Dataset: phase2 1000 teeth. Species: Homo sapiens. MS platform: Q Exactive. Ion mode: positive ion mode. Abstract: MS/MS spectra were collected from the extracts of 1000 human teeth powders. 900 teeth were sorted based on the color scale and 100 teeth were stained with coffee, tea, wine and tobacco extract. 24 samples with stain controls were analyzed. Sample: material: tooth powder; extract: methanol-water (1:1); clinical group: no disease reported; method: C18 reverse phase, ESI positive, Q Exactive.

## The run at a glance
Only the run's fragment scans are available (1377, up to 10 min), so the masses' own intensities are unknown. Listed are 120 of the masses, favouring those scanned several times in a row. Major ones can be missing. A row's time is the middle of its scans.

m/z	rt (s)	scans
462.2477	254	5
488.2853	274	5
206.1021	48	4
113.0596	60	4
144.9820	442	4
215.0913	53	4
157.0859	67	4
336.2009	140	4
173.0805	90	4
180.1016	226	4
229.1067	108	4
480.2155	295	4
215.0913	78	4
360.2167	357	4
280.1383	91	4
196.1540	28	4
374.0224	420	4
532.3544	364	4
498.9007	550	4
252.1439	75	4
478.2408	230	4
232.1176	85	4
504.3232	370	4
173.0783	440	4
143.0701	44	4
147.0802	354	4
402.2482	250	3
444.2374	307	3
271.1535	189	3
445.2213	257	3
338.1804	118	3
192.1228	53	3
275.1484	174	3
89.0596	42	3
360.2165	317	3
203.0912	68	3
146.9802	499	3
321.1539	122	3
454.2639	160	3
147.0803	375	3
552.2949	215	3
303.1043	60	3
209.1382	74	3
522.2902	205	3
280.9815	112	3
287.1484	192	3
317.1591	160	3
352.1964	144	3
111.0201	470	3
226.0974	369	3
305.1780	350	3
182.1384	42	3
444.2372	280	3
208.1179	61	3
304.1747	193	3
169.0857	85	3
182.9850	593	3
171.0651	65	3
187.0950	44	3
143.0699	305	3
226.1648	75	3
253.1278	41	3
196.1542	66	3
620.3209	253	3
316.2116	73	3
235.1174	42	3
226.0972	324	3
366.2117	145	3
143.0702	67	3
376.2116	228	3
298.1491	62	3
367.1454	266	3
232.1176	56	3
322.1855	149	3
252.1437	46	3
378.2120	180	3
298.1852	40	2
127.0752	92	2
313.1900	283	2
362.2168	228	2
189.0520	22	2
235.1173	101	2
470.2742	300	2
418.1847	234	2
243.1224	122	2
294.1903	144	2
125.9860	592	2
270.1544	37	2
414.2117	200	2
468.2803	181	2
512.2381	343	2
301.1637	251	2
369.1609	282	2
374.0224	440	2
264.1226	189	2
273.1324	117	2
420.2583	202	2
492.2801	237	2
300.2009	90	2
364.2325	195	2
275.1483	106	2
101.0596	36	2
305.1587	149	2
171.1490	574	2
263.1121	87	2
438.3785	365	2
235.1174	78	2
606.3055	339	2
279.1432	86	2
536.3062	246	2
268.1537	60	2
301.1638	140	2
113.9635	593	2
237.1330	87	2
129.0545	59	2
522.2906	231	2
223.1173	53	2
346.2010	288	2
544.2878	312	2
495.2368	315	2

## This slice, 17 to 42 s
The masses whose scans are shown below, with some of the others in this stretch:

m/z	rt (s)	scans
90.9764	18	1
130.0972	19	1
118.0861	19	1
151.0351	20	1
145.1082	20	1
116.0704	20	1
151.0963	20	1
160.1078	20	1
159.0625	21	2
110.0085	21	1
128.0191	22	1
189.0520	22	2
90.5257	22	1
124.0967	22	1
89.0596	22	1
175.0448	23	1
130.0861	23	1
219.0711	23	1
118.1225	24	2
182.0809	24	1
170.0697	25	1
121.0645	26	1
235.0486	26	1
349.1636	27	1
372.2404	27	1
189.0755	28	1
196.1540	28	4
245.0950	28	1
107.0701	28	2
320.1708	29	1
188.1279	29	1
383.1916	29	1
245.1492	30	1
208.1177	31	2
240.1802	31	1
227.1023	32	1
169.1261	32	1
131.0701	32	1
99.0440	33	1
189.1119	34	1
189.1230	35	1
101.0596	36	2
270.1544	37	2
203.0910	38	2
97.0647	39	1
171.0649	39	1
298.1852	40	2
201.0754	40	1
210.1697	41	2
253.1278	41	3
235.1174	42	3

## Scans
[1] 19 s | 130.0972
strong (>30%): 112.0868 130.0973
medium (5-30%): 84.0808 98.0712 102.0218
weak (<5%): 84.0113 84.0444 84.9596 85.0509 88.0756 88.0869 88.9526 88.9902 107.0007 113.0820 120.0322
The ion is C5H12N3O+.
Assigned peaks:
  m/z 98.0712 C4H8N3+ (loss of CH4O)
  m/z 112.0868 C5H10N3+ (loss of H2O)
  m/z 130.0973 C5H12N3O+ precursor
Chance of each structure for C5H11N3O [M+H]+:
  4-guanidinobutanal, N=C(N)NCCCC=O 25%
  2-hydroxypyrrolidine-1-carboximidamide, N=C(N)N1CCCC1O 9%
  CN1C(N)=NCCC1O (in silico) 4%
  2-(4,5-dihydro-1H-imidazol-2-ylamino)ethanol, OCCNC1=NCCN1 4%
  2-(2-amino-4,5-dihydroimidazol-1-yl)ethanol, NC1=NCCN1CCO 4%
  other 54%

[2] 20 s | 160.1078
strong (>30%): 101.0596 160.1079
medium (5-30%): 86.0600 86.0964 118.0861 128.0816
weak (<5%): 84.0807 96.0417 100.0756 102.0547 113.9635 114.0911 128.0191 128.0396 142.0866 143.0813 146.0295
Ion C6H14N3O2+, likely [M+H]+ of C6H13N3O2; structure open. Class: Carboxylic acids and derivatives.
Assigned peaks:
  m/z 86.0600 C4H8NO+ (loss of C2H6N2O)
  m/z 86.0964 C5H12N+ (loss of CH2N2O2)
  m/z 101.0596 C5H9O2+ (loss of CH5N3)
  m/z 118.0861 C5H12NO2+ (loss of CH2N2)
  m/z 128.0816 C5H10N3O+ (loss of CH4O)
  m/z 160.1079 C6H14N3O2+ precursor
Chance of each structure for C6H13N3O2 [M+H]+:
  Guanidinobutyric acid methyl ester, COC(=O)CCCNC(=N)N 37%
  delta-guanidinovaleric acid, N=C(N)NCCCCC(=O)O 7%
  other 56%

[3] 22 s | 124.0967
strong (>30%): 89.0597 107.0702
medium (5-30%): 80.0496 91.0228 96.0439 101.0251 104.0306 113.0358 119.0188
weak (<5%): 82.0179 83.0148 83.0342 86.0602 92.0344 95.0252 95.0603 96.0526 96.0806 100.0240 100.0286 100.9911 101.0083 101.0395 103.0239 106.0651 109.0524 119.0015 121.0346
Ion C4H14NO3+, likely [M+NH4]+ of C4H10O3; structure open. Class: Organooxygen compounds.
Assigned peaks:
  m/z 89.0597 C4H9O2+ (loss of H2O + NH3)
  m/z 107.0702 C4H11O3+ (loss of NH3)
Chance of each structure for C4H10O3 [M+NH4]+:
  Diethylene glycol, OCCOCCO 42%
  other 58%

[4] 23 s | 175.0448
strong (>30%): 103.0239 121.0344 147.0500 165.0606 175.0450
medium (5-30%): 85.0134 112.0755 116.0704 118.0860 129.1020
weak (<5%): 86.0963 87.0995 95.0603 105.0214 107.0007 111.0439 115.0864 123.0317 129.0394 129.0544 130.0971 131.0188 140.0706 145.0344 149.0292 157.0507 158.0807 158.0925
Mass differences fit CO to 147.0500.

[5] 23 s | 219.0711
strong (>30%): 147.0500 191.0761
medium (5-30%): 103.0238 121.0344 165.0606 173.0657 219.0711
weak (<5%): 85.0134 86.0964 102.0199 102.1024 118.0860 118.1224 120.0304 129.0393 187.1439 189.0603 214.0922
Mass differences fit CO to 191.0761, CH2O2 to 173.0657.

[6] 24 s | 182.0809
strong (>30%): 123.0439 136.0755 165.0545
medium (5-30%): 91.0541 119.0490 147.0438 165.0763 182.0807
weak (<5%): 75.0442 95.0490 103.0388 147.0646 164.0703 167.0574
C9H11NO3, seen as [M+H]+. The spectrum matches Tyrosine, NC(Cc1ccc(O)cc1)C(=O)O (MSI level 2). Regioisomers cannot be ruled out by MS2. (Carboxylic acids and derivatives).
Assigned peaks:
  m/z 91.0541 C7H7+ (loss of C2H5NO3)
  m/z 95.0490 C6H7O+ (loss of C3H5NO2)
  m/z 119.0490 C8H7O+ (loss of CH5NO2)
  m/z 123.0439 C7H7O2+ (loss of C2H5NO)
  m/z 136.0755 C8H10NO+ (loss of CH2O2)
  m/z 147.0438 C9H7O2+ (loss of H2O + NH3)
  m/z 165.0545 C9H9O3+ (loss of NH3)
  m/z 182.0807 C9H12NO3+ precursor

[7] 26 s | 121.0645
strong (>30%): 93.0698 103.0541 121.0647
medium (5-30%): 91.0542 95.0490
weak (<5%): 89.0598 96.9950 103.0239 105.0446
The ion is C8H9O+.
Assigned peaks:
  m/z 91.0542 C7H7+ (loss of CH2O)
  m/z 93.0698 C7H9+ (loss of CO)
  m/z 95.0490 C6H7O+ (loss of C2H2)
  m/z 103.0541 C8H7+ (loss of H2O)
  m/z 121.0647 C8H9O+ precursor

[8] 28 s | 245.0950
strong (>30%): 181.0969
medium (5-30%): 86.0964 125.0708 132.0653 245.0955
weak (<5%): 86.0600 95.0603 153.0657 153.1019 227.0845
Ion C10H17N2O3S+, likely [M+H]+ of C10H16N2O3S; structure open. Class: Carboxylic acids and derivatives.
Assigned peaks:
  m/z 86.0964 C5H12N+ (loss of C5H5NO3S)
  m/z 125.0708 C6H9N2O+ (loss of C4H8O2S)
  m/z 132.0653 C5H10NO3+ (loss of C5H7NS)
  m/z 181.0969 C9H13N2O2+ (loss of CH4OS)
  m/z 245.0955 C10H17N2O3S+ precursor
Chance of each structure for C10H16N2O3S [M+H]+:
  Cyclo(L-Pro-OMet), C[S+]([O-])CCC1NC(=O)C2CCCN2C1=O 50%
  other 50%

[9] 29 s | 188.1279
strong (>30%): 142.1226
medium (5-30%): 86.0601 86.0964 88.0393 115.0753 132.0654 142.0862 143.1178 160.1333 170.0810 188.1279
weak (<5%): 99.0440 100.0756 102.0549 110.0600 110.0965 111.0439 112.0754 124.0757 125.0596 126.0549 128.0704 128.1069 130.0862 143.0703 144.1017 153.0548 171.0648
The ion is C9H18NO3+. Class: Carboxylic acids and derivatives.
Assigned peaks:
  m/z 86.0601 C4H8NO+ (loss of C5H10O2)
  m/z 86.0964 C5H12N+ (loss of C4H6O3)
  m/z 88.0393 C3H6NO2+ (loss of C6H12O)
  m/z 115.0753 C6H11O2+ (loss of C3H7NO)
  m/z 124.0757 C7H10NO+
  m/z 125.0596 C7H9O2+
  m/z 128.0704 C6H10NO2+ (loss of C3H8O)
  m/z 130.0862 C6H12NO2+ (loss of C3H6O)
  m/z 132.0654 C5H10NO3+ (loss of C4H8)
  m/z 142.0862 C7H12NO2+ (loss of C2H6O)
  m/z 142.1226 C8H16NO+ (loss of CH2O2)
  m/z 160.1333 C8H18NO2+ (loss of CO)
  m/z 188.1279 C9H18NO3+ precursor
Chance of each structure for C9H19NO4 [M+H-H2O]+:
  CC(C)CC(NC(C)C(O)O)C(=O)O 15%
  CCC(C)C(NC(C)C(O)O)C(=O)O 3%
  other 82%

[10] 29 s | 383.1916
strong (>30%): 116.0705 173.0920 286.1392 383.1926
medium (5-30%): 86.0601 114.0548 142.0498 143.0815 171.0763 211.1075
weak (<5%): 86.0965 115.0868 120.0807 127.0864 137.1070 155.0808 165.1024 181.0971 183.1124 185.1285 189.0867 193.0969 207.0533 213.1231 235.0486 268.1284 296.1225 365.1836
Ion C17H27N4O6+, likely [M+H]+ of C17H26N4O6; structure open. Class: Carboxylic acids and derivatives.
Assigned peaks:
  m/z 86.0601 C4H8NO+
  m/z 114.0548 C5H8NO2+
  m/z 116.0705 C5H10NO2+
  m/z 142.0498 C6H8NO3+
  m/z 143.0815 C6H11N2O2+
  m/z 171.0763 C7H11N2O3+
  m/z 173.0920 C7H13N2O3+
  m/z 211.1075 C10H15N2O3+ (loss of C7H12N2O3)
  m/z 213.1231 C10H17N2O3+ (loss of C7H10N2O3)
  m/z 268.1284 C12H18N3O4+ (loss of C5H9NO2)
  m/z 286.1392 C12H20N3O5+ (loss of C5H7NO)
  m/z 383.1926 C17H27N4O6+ precursor
Chance of each structure for C17H26N4O6 [M+H]+:
  O=C(O)C1CCCN1C(=O)CNC(=O)C1CC(O)CN1C(=O)C1CCCN1 (in silico) 22%
  other 78%

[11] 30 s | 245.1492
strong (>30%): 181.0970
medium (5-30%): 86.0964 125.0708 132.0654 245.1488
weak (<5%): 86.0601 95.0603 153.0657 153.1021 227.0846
Ion C11H21N2O4+, likely [M+H]+ of C11H20N2O4; structure open. Class: Carboxylic acids and derivatives.
Assigned peaks:
  m/z 86.0964 C5H12N+ (loss of C6H9NO4)
  m/z 125.0708 C6H9N2O+ (loss of C5H12O3)
  m/z 132.0654 C5H10NO3+ (loss of C6H11NO)
  m/z 181.0970 C9H13N2O2+
  m/z 245.1488 C11H21N2O4+ precursor
Chance of each structure for C11H20N2O4 [M+H]+:
  CC(C)CC(N)C(=O)N1CC(O)CC1C(=O)O 10%
  isoleucyl-hydroxyproline, CCC(C)C(N)C(=O)N1CC(O)CC1C(=O)O 7%
  other 83%

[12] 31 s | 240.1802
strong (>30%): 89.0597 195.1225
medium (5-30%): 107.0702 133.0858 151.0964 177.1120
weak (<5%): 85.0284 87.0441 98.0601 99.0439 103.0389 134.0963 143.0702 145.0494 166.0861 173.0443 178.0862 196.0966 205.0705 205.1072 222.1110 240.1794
Ion C10H26NO5+, likely [M+NH4]+ of C10H22O5; structure open. Class: Organooxygen compounds.
Assigned peaks:
  m/z 85.0284 C4H5O2+
  m/z 89.0597 C4H9O2+
  m/z 107.0702 C4H11O3+ (loss of C6H15NO2)
  m/z 151.0964 C6H15O4+ (loss of C4H11NO)
  m/z 177.1120 C8H17O4+
  m/z 195.1225 C8H19O5+ (loss of C2H7N)
  m/z 240.1794 C10H26NO5+ precursor
Chance of each structure for C10H22O5 [M+NH4]+:
  3,6,9,12-Tetraoxatetradecan-1-ol, CCOCCOCCOCCOCCO 43%
  other 57%

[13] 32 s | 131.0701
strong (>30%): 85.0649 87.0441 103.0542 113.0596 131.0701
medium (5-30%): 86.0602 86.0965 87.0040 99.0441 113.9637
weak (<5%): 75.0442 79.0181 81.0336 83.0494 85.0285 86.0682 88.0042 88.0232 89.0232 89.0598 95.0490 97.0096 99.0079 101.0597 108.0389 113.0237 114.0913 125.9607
Ion C6H11O3+, likely [M+H]+ of C6H10O3; structure open.
Assigned peaks:
  m/z 85.0649 C5H9O+ (loss of CH2O2)
  m/z 87.0441 C4H7O2+ (loss of C2H4O)
  m/z 95.0490 C6H7O+ (loss of 2 H2O)
  m/z 99.0441 C5H7O2+ (loss of CH4O)
  m/z 101.0597 C5H9O2+ (loss of CH2O)
  m/z 113.0596 C6H9O2+ (loss of H2O)
  m/z 131.0701 C6H11O3+ precursor
Chance of each structure for C6H10O3 [M+H]+:
  4-hydroxy-5,5-dimethyloxolan-3-one, CC1(C)OCC(=O)C1O 12%
  3-hydroxy-3,4-dimethyloxolan-2-one, CC1COC(=O)C1(C)O 10%
  other 78%

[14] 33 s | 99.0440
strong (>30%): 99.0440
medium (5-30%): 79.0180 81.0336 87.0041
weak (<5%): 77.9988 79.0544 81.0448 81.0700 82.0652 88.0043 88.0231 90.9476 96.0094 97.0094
Ion C5H7O2+, likely [M+H]+ of C5H6O2; structure open.

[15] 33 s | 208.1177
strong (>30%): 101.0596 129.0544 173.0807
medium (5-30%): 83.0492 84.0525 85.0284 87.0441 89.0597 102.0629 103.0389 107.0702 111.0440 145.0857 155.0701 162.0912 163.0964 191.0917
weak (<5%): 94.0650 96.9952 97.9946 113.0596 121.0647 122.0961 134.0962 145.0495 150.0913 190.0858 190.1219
The ion is C8H18NO5+.
Assigned peaks:
  m/z 83.0492 C5H7O+
  m/z 85.0284 C4H5O2+
  m/z 87.0441 C4H7O2+ (loss of C4H11NO3)
  m/z 89.0597 C4H9O2+ (loss of C4H9NO3)
  m/z 101.0596 C5H9O2+ (loss of C3H9NO3)
  m/z 103.0389 C4H7O3+ (loss of C4H11NO2)
  m/z 107.0702 C4H11O3+ (loss of C4H7NO2)
  m/z 111.0440 C6H7O2+
  m/z 129.0544 C6H9O3+
  m/z 145.0857 C7H13O3+ (loss of CH5NO2)
  m/z 155.0701 C8H11O3+ (loss of 2 H2O + NH3)
  m/z 163.0964 C7H15O4+ (loss of CH3NO)
  m/z 173.0807 C8H13O4+ (loss of H2O + NH3)
  m/z 191.0917 C8H15O5+ (loss of NH3)

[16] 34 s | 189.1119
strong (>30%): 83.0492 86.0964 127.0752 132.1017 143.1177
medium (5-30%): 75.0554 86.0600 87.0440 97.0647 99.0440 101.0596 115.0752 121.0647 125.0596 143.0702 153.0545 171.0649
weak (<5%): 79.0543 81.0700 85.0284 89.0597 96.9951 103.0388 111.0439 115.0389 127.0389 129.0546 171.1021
Mass differences fit C2H6O to 143.0702. Fragments with one fitting formula: 143.1177 C7H15N2O+, 143.0702 C7H11O3+, 132.1017 C6H14NO2+, 127.0752 C7H11O2+, 115.0752 C6H11O2+, 101.0596 C5H9O2+, 99.0440 C5H7O2+, 97.0647 C6H9O+, 87.0440 C4H7O2+, 86.0964 C5H12N+, 83.0492 C5H7O+. Possible markers: 86.0964 (leucine or isoleucine immonium).

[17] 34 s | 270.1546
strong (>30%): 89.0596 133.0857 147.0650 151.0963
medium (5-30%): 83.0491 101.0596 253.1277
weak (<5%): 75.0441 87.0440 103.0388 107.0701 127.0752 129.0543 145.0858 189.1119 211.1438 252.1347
Ion C10H24NO7+, likely [M+NH4]+ of C10H20O7; structure open.
Assigned peaks:
  m/z 83.0491 C5H7O+
  m/z 89.0596 C4H9O2+ (loss of C6H15NO5)
  m/z 101.0596 C5H9O2+
  m/z 133.0857 C6H13O3+ (loss of C4H11NO4)
  m/z 147.0650 C6H11O4+
  m/z 151.0963 C6H15O4+ (loss of C4H9NO3)
  m/z 253.1277 C10H21O7+ (loss of NH3)

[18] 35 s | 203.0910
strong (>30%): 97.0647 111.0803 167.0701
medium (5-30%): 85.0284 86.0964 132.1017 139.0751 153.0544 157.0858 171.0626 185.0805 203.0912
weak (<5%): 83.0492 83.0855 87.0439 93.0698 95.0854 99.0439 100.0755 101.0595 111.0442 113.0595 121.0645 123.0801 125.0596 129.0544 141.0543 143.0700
Ion C9H15O5+, likely [M+H]+ of C9H14O5; structure open.
Assigned peaks:
  m/z 83.0855 C6H11+ (loss of C3H4O5)
  m/z 85.0284 C4H5O2+ (loss of C5H10O3)
  m/z 97.0647 C6H9O+ (loss of C3H6O4)
  m/z 111.0803 C7H11O+ (loss of C2H4O4)
  m/z 139.0751 C8H11O2+ (loss of CH2O2 + H2O)
  m/z 153.0544 C8H9O3+
  m/z 157.0858 C8H13O3+ (loss of CH2O2)
  m/z 167.0701 C9H11O3+ (loss of 2 H2O)
  m/z 185.0805 C9H13O4+ (loss of H2O)
  m/z 203.0912 C9H15O5+ precursor

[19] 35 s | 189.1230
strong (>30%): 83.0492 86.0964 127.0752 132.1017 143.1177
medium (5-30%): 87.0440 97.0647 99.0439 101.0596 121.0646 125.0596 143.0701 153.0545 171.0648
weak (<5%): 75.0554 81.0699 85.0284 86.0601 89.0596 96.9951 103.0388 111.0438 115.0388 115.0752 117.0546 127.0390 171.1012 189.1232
Ion C8H17N2O3+, likely [M+H]+ of C8H16N2O3; structure open. Class: Carboxylic acids and derivatives.
Assigned peaks:
  m/z 83.0492 C5H7O+ (loss of C3H10N2O2)
  m/z 86.0964 C5H12N+ (loss of C3H5NO3)
  m/z 87.0440 C4H7O2+ (loss of C4H10N2O)
  m/z 97.0647 C6H9O+ (loss of C2H8N2O2)
  m/z 99.0439 C5H7O2+ (loss of C3H10N2O)
  m/z 101.0596 C5H9O2+ (loss of C3H8N2O)
  m/z 115.0752 C6H11O2+ (loss of C2H6N2O)
  m/z 125.0596 C7H9O2+
  m/z 127.0752 C7H11O2+ (loss of CH6N2O)
  m/z 132.1017 C6H14NO2+ (loss of C2H3NO)
  m/z 143.0701 C7H11O3+ (loss of CH6N2)
  m/z 143.1177 C7H15N2O+ (loss of CH2O2)
  m/z 189.1232 C8H17N2O3+ precursor

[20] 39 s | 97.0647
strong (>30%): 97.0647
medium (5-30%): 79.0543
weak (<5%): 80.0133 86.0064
Ion C6H9O+, likely [M+H]+ of C6H8O; structure open.
Assigned peaks:
  m/z 79.0543 C6H7+ (loss of H2O)
  m/z 97.0647 C6H9O+ precursor

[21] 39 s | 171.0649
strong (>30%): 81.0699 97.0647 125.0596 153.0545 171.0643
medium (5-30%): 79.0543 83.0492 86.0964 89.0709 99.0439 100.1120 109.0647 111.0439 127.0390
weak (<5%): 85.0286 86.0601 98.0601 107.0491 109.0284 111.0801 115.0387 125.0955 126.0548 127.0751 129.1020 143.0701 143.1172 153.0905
The ion is C8H11O4+.
Assigned peaks:
  m/z 79.0543 C6H7+ (loss of C2H4O4)
  m/z 81.0699 C6H9+ (loss of C2H2O4)
  m/z 83.0492 C5H7O+ (loss of C3H4O3)
  m/z 97.0647 C6H9O+ (loss of C2H2O3)
  m/z 99.0439 C5H7O2+ (loss of C3H4O2)
  m/z 107.0491 C7H7O+ (loss of CH2O2 + H2O)
  m/z 109.0647 C7H9O+ (loss of CH2O3)
  m/z 111.0439 C6H7O2+ (loss of C2H4O2)
  m/z 125.0596 C7H9O2+ (loss of CH2O2)
  m/z 127.0390 C6H7O3+ (loss of C2H4O)
  m/z 153.0545 C8H9O3+ (loss of H2O)
  m/z 171.0643 C8H11O4+ precursor

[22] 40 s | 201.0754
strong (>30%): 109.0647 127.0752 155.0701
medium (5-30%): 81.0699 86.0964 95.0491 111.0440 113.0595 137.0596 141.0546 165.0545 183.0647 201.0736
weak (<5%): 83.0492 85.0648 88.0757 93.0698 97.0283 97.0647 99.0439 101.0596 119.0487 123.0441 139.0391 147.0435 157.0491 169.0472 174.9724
The ion is C9H13O5+.
Assigned peaks:
  m/z 81.0699 C6H9+ (loss of C3H4O5)
  m/z 85.0648 C5H9O+ (loss of C4H4O4)
  m/z 95.0491 C6H7O+ (loss of C3H6O4)
  m/z 97.0647 C6H9O+ (loss of C3H4O4)
  m/z 99.0439 C5H7O2+ (loss of C4H6O3)
  m/z 109.0647 C7H9O+ (loss of C2H4O4)
  m/z 111.0440 C6H7O2+ (loss of C3H6O3)
  m/z 113.0595 C6H9O2+ (loss of C3H4O3)
  m/z 127.0752 C7H11O2+ (loss of C2H2O3)
  m/z 137.0596 C8H9O2+ (loss of CH2O2 + H2O)
  m/z 141.0546 C7H9O3+ (loss of C2H4O2)
  m/z 155.0701 C8H11O3+ (loss of CH2O2)
  m/z 165.0545 C9H9O3+ (loss of 2 H2O)
  m/z 183.0647 C9H11O4+ (loss of H2O)
  m/z 201.0736 C9H13O5+ precursor

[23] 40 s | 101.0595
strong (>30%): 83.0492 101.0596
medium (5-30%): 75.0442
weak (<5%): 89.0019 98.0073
The ion is C5H9O2+. May be an in-source fragment.
Assigned peaks:
  m/z 75.0442 C3H7O2+ (loss of C2H2)
  m/z 83.0492 C5H7O+ (loss of H2O)
  m/z 101.0596 C5H9O2+ precursor

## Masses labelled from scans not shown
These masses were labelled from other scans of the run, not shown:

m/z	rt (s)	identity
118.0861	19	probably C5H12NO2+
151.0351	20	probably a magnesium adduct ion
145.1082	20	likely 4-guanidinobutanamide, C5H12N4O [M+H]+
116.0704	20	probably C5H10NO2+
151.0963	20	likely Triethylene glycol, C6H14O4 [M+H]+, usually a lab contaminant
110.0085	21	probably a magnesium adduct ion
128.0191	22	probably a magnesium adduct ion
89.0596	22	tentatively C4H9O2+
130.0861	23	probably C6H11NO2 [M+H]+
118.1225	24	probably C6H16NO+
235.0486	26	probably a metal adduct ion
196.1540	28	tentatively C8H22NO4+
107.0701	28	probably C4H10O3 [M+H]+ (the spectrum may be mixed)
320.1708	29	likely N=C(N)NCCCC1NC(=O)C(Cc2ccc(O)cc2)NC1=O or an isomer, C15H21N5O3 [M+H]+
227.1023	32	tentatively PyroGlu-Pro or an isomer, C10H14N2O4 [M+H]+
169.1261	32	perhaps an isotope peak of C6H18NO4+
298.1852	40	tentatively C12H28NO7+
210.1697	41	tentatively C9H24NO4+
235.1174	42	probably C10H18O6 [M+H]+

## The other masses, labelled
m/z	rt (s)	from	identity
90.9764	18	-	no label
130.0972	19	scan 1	C5H12N3O+
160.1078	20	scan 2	probably C6H13N3O2 [M+H]+
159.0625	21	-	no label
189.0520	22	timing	probably [M+K]+ of the molecule that gives 151.0963 (likely Triethylene glycol), usually a lab contaminant
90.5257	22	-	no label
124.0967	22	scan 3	probably C4H10O3 [M+NH4]+
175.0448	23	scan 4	no label
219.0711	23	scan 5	no label
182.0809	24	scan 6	putatively Tyrosine, C9H11NO3 [M+H]+
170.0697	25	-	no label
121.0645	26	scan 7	C8H9O+
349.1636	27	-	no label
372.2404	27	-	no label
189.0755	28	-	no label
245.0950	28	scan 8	probably C10H16N2O3S [M+H]+
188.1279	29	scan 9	C9H18NO3+
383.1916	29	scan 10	probably C17H26N4O6 [M+H]+
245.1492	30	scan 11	probably C11H20N2O4 [M+H]+
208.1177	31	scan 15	C8H18NO5+
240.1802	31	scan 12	probably C10H22O5 [M+NH4]+
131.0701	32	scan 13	probably C6H10O3 [M+H]+
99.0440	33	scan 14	probably C5H6O2 [M+H]+
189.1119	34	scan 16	no label
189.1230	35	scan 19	probably C8H16N2O3 [M+H]+
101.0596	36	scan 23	C5H9O2+
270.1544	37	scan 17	probably C10H20O7 [M+NH4]+
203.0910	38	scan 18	probably C9H14O5 [M+H]+
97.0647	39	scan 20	probably C6H8O [M+H]+
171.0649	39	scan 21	C8H11O4+
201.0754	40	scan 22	C9H13O5+
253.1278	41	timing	probably [M+H]+ of the molecule that gives 270.1544 (C10H20O7)

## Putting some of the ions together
- At 20 s, 2 masses probably come from one molecule, likely Triethylene glycol (C6H14O4), usually a lab contaminant: 151.0963 [M+H]+ and 189.0520 [M+K]+.
- At 37 s, 2 masses probably come from one molecule, C10H20O7: 270.1544 [M+NH4]+ and 253.1278 [M+H]+.